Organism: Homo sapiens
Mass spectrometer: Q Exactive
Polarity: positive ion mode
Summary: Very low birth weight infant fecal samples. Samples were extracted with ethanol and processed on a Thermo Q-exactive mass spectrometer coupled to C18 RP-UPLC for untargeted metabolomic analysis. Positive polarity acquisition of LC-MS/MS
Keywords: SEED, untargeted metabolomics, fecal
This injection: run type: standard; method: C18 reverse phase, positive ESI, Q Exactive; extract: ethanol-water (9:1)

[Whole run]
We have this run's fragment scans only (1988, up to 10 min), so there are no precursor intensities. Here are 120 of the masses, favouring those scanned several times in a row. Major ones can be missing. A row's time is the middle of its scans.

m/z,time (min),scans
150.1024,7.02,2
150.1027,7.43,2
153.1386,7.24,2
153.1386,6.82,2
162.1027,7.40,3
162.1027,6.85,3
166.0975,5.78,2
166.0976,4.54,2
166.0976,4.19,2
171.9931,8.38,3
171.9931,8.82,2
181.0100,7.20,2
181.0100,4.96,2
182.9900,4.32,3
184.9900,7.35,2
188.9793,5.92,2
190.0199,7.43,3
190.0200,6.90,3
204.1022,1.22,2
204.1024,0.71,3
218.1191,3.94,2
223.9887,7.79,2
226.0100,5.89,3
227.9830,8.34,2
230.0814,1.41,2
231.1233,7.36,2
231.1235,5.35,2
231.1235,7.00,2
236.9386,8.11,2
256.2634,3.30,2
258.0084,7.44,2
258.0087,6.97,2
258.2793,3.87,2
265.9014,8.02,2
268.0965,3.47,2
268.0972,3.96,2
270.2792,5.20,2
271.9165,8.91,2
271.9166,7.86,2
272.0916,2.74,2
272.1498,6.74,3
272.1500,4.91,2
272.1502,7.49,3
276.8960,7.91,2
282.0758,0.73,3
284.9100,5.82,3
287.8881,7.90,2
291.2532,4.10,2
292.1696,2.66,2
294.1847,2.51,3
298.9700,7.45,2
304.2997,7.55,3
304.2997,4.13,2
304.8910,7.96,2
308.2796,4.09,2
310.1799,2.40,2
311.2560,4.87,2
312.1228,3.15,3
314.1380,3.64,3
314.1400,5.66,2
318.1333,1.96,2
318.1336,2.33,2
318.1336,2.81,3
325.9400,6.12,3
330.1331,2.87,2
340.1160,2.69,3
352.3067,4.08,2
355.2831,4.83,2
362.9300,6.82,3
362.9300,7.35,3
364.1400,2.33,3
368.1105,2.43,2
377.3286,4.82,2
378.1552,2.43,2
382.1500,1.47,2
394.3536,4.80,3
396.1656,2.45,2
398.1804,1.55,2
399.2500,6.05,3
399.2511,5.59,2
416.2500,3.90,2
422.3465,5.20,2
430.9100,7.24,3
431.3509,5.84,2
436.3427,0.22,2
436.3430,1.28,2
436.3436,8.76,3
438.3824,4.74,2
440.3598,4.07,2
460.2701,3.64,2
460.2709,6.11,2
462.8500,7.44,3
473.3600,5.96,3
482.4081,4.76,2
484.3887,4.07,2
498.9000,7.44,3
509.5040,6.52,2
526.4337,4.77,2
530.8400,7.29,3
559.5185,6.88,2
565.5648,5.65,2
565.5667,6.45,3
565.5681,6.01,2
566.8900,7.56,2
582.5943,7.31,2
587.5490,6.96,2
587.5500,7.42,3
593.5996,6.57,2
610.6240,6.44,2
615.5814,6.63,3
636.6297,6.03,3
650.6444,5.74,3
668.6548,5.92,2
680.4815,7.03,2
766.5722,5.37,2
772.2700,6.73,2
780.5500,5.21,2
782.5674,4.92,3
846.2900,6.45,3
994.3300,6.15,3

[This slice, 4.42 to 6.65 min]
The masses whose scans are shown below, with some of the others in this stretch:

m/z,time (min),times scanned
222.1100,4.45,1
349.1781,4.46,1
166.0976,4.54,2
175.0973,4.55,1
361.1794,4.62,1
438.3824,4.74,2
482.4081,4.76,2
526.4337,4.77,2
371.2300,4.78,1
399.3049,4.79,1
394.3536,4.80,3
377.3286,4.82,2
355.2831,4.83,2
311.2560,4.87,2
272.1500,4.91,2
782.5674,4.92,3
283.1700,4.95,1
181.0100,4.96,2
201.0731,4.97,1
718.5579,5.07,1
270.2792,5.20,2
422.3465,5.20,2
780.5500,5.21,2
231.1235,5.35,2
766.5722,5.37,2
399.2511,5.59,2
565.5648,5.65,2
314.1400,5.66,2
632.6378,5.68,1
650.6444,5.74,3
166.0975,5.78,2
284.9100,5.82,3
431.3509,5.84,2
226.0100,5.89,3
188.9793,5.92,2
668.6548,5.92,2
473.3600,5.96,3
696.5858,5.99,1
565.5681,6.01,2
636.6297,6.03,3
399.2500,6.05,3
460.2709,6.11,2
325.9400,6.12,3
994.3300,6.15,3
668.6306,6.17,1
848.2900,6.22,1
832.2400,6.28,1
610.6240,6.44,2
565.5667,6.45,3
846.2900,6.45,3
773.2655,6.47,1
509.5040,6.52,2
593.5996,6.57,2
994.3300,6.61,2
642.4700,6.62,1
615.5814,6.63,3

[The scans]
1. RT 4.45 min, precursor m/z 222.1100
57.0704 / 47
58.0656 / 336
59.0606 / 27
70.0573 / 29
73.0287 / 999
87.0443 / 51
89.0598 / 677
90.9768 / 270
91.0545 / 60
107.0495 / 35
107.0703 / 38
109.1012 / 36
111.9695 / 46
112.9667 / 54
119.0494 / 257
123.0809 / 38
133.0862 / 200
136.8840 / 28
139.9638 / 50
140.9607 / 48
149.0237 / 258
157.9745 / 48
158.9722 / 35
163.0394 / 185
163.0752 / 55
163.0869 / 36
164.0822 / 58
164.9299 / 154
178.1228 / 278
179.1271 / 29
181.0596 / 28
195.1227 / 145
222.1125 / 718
Likely formula C12H15NO3 ([M+H]+, ion C12H16NO3+).
Assigned peaks:
  m/z 57.0704 C4H9+
  m/z 58.0656 C3H8N+
  m/z 73.0287 C3H5O2+
  m/z 87.0443 C4H7O2+
  m/z 91.0545 C7H7+
  m/z 119.0494 C8H7O+
  m/z 149.0237 C8H5O3+ loss of C4H11N
  m/z 163.0394 C9H7O3+ loss of C3H9N
  m/z 163.0752 C10H11O2+ loss of C2H5NO
  m/z 178.1228 C11H16NO+ loss of CO2
  m/z 222.1125 precursor

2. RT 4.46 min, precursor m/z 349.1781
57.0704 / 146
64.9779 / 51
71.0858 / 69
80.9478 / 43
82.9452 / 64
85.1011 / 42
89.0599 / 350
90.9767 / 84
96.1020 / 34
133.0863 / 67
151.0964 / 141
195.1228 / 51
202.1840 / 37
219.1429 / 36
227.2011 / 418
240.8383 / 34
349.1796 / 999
Ranked ion formulas (unconfirmed): C16H30O6P+ 0.53. Top candidate: [M+H]+ of C16H29O6P. If C16H30O6P+: assigned product ions: 227.2011 C14H27O2+, 133.0863 C6H13O3+, 89.0599 C4H9O2+, 85.1011 C6H13+, 71.0858 C5H11+, 57.0704 C4H9+. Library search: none.

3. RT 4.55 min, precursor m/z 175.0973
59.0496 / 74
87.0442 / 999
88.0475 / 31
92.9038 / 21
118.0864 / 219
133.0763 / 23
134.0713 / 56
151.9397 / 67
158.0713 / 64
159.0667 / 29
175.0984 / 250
Tentative composition C8H15O4+. The call may need more than this one scan.
Assigned peaks:
  m/z 59.0496 C3H7O+
  m/z 87.0442 C4H7O2+ loss of C4H8O2
  m/z 175.0984 precursor

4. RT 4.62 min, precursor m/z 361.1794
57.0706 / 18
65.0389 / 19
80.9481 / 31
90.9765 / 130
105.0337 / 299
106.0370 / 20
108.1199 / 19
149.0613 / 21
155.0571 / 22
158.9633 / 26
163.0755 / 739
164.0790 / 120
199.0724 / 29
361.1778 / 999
Ranked ion formulas (unconfirmed): C16H29N2O5S+ 0.13. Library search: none.

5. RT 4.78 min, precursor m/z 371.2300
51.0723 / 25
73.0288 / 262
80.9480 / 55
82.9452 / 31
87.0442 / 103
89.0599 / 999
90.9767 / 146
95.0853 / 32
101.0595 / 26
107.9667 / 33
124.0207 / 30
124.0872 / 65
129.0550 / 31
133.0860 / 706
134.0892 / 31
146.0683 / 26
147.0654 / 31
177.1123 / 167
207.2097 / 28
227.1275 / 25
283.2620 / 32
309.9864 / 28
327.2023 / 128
Tentatively Octaethylene glycol, OCCOCCOCCOCCOCCOCCOCCOCCO (C16H34O9, [M+H]+).
Chance of each structure for C16H34O9 [M+H]+:
  Octaethylene glycol, OCCOCCOCCOCCOCCOCCOCCOCCO, p=0.64
  not listed, p=0.36
Assigned peaks:
  m/z 73.0288 C3H5O2+
  m/z 87.0442 C4H7O2+
  m/z 89.0599 C4H9O2+
  m/z 133.0860 C6H13O3+
  m/z 177.1123 C8H17O4+
  m/z 327.2023 C14H31O8+ loss of C2H4O

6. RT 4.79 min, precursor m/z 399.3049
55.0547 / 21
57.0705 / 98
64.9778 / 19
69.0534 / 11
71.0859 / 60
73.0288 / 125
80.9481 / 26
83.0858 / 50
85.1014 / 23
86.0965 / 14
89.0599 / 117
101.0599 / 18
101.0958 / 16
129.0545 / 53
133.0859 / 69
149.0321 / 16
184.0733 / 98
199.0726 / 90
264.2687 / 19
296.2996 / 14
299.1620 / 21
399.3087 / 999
Small ions: 89.0599 C4H9O2+, 86.0965 C5H12N+, 85.1014 C6H13+, 83.0858 C6H11+, 73.0288 C3H5O2+, 71.0859 C5H11+, 57.0705 C4H9+, 55.0547 C4H7+. Formula: undetermined. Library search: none.

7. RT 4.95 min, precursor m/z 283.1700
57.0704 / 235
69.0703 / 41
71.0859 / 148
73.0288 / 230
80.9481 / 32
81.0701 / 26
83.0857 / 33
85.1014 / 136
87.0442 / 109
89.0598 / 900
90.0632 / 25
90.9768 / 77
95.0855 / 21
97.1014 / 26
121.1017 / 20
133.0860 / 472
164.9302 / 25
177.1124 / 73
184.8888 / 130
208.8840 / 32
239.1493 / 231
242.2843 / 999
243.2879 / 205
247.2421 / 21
Small ions: 89.0598 C4H9O2+, 87.0442 C4H7O2+, 85.1014 C6H13+, 73.0288 C3H5O2+, 71.0859 C5H11+, 57.0704 C4H9+. Formula: undetermined. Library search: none.

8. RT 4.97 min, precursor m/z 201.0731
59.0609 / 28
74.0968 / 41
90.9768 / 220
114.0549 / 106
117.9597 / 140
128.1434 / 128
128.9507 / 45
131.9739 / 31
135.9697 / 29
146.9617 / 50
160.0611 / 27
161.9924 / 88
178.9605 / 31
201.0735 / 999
Formula: undetermined. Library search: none.

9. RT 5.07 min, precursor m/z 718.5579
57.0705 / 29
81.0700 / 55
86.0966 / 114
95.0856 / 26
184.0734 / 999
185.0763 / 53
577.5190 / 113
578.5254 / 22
Small ions: 86.0966 C5H12N+, 81.0700 C6H9+. Formula: undetermined. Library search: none.

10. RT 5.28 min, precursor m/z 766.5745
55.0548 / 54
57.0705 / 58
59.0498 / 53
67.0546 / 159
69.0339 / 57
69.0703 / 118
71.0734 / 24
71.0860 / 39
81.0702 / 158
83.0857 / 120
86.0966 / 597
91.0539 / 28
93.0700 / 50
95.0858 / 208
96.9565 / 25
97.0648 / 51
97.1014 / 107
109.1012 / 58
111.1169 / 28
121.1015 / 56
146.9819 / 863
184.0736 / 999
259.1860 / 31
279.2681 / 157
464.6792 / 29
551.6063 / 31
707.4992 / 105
Tentative composition C44H81NO7P+.
Assigned peaks:
  m/z 55.0548 C4H7+
  m/z 57.0705 C4H9+
  m/z 59.0498 C3H7O+
  m/z 67.0546 C5H7+
  m/z 69.0339 C4H5O+
  m/z 69.0703 C5H9+
  m/z 81.0702 C6H9+
  m/z 83.0857 C6H11+
  m/z 86.0966 C5H12N+
  m/z 93.0700 C7H9+
  m/z 95.0858 C7H11+
  m/z 97.0648 C6H9O+
  m/z 97.1014 C7H13+
  m/z 109.1012 C8H13+
  m/z 121.1015 C9H13+
  m/z 184.0736 C5H15NO4P+
  m/z 279.2681 C19H35O+
  m/z 707.4992 C41H72O7P+ loss of C3H9N

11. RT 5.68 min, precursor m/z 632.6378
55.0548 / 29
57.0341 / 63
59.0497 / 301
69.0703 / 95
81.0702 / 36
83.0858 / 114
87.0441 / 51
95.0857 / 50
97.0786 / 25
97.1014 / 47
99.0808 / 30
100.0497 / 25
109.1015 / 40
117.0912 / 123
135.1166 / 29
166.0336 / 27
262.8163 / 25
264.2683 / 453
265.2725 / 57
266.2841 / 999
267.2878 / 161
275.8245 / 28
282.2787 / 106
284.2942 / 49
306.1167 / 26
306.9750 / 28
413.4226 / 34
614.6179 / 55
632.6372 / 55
Small ions: 87.0441 C4H7O2+, 83.0858 C6H11+, 69.0703 C5H9+, 59.0497 C3H7O+, 57.0341 C3H5O+. Ranked ion formulas (unconfirmed): C42H82NO2+ 0.20. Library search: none.

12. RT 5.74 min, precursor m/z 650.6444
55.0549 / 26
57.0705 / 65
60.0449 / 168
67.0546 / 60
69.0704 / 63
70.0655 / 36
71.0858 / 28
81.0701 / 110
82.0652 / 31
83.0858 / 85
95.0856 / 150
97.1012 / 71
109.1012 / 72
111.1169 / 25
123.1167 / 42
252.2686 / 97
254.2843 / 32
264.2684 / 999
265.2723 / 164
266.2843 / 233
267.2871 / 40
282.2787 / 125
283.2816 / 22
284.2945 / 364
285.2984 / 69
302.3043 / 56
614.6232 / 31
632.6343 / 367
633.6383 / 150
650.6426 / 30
Level 3: Cer 18:1;O2/24:0 | C42H83NO3 | [M+H]+.
Assigned peaks:
  m/z 57.0705 C4H9+
  m/z 60.0449 C2H6NO+
  m/z 67.0546 C5H7+
  m/z 69.0704 C5H9+
  m/z 81.0701 C6H9+
  m/z 83.0858 C6H11+
  m/z 95.0856 C7H11+
  m/z 97.1012 C7H13+
  m/z 109.1012 C8H13+
  m/z 123.1167 C9H15+
  m/z 252.2686 C17H34N+
  m/z 264.2684 C18H34N+
  m/z 266.2843 C18H36N+
  m/z 282.2787 C18H36NO+
  m/z 284.2945 C18H38NO+
  m/z 302.3043 C18H40NO2+
  m/z 632.6343 C42H82NO2+ loss of H2O
  m/z 650.6426 precursor

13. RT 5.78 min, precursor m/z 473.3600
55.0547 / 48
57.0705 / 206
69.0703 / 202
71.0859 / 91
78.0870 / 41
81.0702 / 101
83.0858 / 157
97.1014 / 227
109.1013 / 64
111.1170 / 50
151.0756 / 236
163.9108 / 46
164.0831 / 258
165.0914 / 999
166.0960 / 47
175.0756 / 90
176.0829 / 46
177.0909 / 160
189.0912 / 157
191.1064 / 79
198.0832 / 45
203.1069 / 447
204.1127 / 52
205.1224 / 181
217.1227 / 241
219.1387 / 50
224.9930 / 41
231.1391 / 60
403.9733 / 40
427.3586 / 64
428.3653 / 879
Tentative composition C28H50NaO4+. This ion alone may not settle the call.
Assigned peaks:
  m/z 55.0547 C4H7+
  m/z 57.0705 C4H9+
  m/z 69.0703 C5H9+
  m/z 71.0859 C5H11+
  m/z 81.0702 C6H9+
  m/z 83.0858 C6H11+
  m/z 97.1014 C7H13+
  m/z 109.1013 C8H13+
  m/z 111.1170 C8H15+
  m/z 151.0756 C9H11O2+
  m/z 164.0831 C10H12O2+•
  m/z 165.0914 C10H13O2+
  m/z 175.0756 C11H11O2+
  m/z 177.0909 C11H13O2+
  m/z 189.0912 C12H13O2+
  m/z 191.1064 C12H15O2+
  m/z 203.1069 C13H15O2+
  m/z 205.1224 C13H17O2+
  m/z 217.1227 C14H17O2+
  m/z 219.1387 C14H19O2+
  m/z 231.1391 C15H19O2+

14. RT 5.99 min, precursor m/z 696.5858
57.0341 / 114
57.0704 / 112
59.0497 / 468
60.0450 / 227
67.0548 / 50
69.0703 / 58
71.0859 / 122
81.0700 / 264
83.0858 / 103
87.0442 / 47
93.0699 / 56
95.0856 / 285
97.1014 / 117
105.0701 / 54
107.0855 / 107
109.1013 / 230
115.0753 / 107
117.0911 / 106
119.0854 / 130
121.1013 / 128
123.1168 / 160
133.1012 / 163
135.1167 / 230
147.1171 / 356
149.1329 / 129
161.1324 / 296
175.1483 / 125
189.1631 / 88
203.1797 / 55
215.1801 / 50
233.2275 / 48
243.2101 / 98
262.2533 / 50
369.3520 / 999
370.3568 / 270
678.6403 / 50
Small ions: 161.1324 C12H17+, 149.1329 C11H17+, 147.1171 C11H15+, 135.1167 C10H15+, 133.1012 C10H13+, 123.1168 C9H15+, 121.1013 C9H13+, 119.0854 C9H11+, 109.1013 C8H13+, 107.0855 C8H11+, 105.0701 C8H9+, 97.1014 C7H13+, 95.0856 C7H11+, 93.0699 C7H9+, 83.0858 C6H11+, 81.0700 C6H9+, 71.0859 C5H11+, 69.0703 C5H9+, 60.0450 C2H6NO+, 59.0497 C3H7O+, 57.0704 C4H9+, 57.0341 C3H5O+. Formula: undetermined. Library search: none.

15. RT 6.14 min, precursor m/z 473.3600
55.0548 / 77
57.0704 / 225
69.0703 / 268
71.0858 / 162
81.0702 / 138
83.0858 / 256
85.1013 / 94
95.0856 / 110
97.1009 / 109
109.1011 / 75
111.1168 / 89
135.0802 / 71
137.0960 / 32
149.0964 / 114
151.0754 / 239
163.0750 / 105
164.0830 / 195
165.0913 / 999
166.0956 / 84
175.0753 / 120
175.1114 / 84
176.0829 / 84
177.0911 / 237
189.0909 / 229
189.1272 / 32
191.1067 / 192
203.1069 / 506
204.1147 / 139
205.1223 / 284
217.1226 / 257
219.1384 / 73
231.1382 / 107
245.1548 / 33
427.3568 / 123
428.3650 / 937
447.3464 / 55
Mass differences fit CH2O2 to 427.3568. Ranked ion formulas (unconfirmed): C30H49O4+ 0.55; C28H50NaO4+ 0.10. If C30H49O4+: fragment formulas: 447.3464 C28H47O4+, 427.3568 C29H47O2+, 231.1382 C15H19O2+, 219.1384 C14H19O2+, 217.1226 C14H17O2+, 205.1223 C13H17O2+, 203.1069 C13H15O2+, 191.1067 C12H15O2+, 189.0909 C12H13O2+, 177.0911 C11H13O2+, 175.1114 C12H15O+, 175.0753 C11H11O2+, 165.0913 C10H13O2+, 163.0750 C10H11O2+, 151.0754 C9H11O2+, 149.0964 C10H13O+, 135.0802 C9H11O+, 111.1168 C8H15+, 109.1011 C8H13+, 97.1009 C7H13+, 95.0856 C7H11+, 85.1013 C6H13+, 83.0858 C6H11+, 81.0702 C6H9+, 71.0858 C5H11+, 69.0703 C5H9+, 57.0704 C4H9+, 55.0548 C4H7+. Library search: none.

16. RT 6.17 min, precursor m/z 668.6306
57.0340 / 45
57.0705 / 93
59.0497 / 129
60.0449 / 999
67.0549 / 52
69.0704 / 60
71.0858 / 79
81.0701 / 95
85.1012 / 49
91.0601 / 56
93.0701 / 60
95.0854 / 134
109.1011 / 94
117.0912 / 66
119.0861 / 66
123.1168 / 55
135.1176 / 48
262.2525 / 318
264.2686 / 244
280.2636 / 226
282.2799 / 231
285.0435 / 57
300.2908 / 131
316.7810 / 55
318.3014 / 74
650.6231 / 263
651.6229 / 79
Mass differences fit H2O to 650.6231. Ranked ion formulas (unconfirmed): C45H82NO2+ 0.74; C40H82N3O4+ 0.23. If C45H82NO2+: assigned product ions: 650.6231 C45H80NO+, 300.2908 C18H38NO2+, 282.2799 C18H36NO+, 280.2636 C18H34NO+, 264.2686 C18H34N+, 262.2525 C18H32N+, 135.1176 C10H15+, 123.1168 C9H15+, 119.0861 C9H11+, 117.0912 C6H13O2+, 109.1011 C8H13+, 95.0854 C7H11+, 93.0701 C7H9+, 85.1012 C6H13+, 81.0701 C6H9+, 71.0858 C5H11+, 69.0704 C5H9+, 67.0549 C5H7+, 59.0497 C3H7O+, 57.0705 C4H9+, 57.0340 C3H5O+. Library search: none.

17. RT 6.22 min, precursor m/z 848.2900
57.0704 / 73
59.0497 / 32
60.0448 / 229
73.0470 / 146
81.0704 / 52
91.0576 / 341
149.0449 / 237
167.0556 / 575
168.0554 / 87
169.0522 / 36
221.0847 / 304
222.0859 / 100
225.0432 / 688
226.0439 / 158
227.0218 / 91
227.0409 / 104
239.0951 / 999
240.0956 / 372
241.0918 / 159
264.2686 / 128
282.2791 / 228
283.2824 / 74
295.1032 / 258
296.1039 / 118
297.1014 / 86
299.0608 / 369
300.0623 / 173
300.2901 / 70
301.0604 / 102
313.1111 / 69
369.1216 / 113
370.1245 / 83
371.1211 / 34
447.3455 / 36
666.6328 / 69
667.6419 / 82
Small ions: 168.0554 C10H6N3+, 81.0704 C6H9+, 60.0448 C2H6NO+, 57.0704 C4H9+. Formula: undetermined. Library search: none.

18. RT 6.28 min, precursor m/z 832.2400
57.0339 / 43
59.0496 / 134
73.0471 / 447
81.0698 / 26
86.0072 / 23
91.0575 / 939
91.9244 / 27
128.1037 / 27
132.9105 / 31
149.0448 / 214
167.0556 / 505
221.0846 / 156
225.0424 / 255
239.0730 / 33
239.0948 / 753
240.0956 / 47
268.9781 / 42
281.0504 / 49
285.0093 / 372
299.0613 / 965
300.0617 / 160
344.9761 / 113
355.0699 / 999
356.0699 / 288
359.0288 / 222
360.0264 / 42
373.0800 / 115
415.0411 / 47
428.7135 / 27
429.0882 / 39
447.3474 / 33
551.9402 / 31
Likely siloxane background ion.

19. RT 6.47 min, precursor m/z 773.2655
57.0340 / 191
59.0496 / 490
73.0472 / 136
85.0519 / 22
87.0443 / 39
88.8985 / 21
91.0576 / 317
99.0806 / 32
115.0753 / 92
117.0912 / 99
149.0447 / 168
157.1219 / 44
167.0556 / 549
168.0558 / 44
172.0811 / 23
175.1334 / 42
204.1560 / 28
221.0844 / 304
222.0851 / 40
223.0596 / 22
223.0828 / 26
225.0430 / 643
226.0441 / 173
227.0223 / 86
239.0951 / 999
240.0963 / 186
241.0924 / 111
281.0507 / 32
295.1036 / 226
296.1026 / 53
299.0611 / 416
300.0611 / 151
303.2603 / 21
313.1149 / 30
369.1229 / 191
Likely siloxane background ion.

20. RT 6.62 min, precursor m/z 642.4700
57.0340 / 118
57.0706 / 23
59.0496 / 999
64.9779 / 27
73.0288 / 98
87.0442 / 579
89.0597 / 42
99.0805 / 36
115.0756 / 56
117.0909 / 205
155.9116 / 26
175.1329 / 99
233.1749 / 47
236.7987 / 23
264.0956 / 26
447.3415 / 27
Tentative composition C32H69NO9P+. This ion alone may not settle the call.
Assigned peaks:
  m/z 57.0340 C3H5O+
  m/z 59.0496 C3H7O+
  m/z 73.0288 C3H5O2+
  m/z 87.0442 C4H7O2+
  m/z 115.0756 C6H11O2+
  m/z 117.0909 C6H13O2+
  m/z 175.1329 C9H19O3+
  m/z 233.1749 C12H25O4+

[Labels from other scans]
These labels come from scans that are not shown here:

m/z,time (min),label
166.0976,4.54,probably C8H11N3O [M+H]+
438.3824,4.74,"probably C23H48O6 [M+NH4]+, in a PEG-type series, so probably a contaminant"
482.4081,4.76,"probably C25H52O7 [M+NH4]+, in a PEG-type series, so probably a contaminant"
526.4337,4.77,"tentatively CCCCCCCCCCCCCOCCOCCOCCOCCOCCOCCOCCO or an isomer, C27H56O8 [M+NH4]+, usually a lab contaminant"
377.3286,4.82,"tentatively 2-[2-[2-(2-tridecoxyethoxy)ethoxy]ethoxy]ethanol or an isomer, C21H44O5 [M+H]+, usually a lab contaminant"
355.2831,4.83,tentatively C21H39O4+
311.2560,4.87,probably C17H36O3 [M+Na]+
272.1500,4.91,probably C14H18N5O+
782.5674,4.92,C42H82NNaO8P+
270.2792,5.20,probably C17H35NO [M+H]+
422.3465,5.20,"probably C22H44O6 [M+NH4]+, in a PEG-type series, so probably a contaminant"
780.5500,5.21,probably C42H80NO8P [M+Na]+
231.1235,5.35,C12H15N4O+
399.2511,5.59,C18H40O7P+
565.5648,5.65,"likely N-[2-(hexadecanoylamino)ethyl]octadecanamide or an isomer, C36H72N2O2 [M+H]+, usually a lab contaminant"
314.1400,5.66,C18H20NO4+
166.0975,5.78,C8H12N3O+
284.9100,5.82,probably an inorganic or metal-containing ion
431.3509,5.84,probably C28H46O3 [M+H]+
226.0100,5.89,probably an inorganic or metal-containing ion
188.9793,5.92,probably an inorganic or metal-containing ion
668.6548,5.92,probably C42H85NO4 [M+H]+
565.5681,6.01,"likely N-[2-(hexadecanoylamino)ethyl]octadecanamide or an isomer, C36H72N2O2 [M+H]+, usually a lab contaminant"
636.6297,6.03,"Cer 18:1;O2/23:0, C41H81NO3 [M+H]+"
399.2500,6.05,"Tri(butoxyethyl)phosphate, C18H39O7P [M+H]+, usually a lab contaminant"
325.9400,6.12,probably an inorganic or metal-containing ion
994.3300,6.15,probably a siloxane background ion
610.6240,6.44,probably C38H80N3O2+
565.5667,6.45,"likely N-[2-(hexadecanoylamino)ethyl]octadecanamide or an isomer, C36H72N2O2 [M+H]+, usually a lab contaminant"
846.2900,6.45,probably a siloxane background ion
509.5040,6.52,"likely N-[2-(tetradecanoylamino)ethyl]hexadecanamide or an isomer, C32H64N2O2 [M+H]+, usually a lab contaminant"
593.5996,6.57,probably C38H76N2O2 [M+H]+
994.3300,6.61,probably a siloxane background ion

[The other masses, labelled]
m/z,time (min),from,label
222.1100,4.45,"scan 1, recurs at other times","probably C12H15NO3 [M+H]+ (perhaps background, or a peak's tail)"
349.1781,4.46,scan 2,unassigned
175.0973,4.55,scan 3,tentatively C8H15O4+
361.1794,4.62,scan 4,unassigned
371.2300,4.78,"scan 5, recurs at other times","tentatively Octaethylene glycol, C16H34O9 [M+H]+, usually a lab contaminant (perhaps background, or a peak's tail)"
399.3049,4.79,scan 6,unassigned
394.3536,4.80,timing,"probably [M+NH4]+ of the molecule that gives 377.3286 (C21H44O5), usually a lab contaminant"
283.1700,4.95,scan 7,unassigned
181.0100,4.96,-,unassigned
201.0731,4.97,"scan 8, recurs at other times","unassigned (perhaps background, or a peak's tail)"
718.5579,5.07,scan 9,unassigned
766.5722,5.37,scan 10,tentatively C44H81NO7P+
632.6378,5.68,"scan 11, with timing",probably [M+H-H2O]+ of the molecule that gives 650.6444 (Cer 18:1;O2/24:0)
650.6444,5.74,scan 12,"Cer 18:1;O2/24:0, C42H83NO3 [M+H]+"
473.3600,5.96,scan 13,tentatively C28H50NaO4+
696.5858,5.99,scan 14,unassigned
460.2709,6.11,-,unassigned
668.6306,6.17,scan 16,unassigned
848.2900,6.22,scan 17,unassigned
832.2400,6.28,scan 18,probably a siloxane background ion
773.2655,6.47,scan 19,probably a siloxane background ion
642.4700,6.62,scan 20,tentatively C32H69NO9P+
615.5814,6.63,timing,probably [M+Na]+ of the molecule that gives 593.5996 (C38H76N2O2)

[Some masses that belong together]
- At 4.82 min, 2 masses probably come from one molecule, tentatively 2-[2-[2-(2-tridecoxyethoxy)ethoxy]ethoxy]ethanol or an isomer (C21H44O5), usually a lab contaminant: 377.3286 [M+H]+ and 394.3536 [M+NH4]+.
- At 5.74 min, 2 masses probably come from one molecule, Cer 18:1;O2/24:0 (C42H83NO3): 650.6444 [M+H]+ and 632.6378 [M+H-H2O]+.
- At 6.57 min, 2 masses probably come from one molecule, C38H76N2O2: 593.5996 [M+H]+ and 615.5814 [M+Na]+.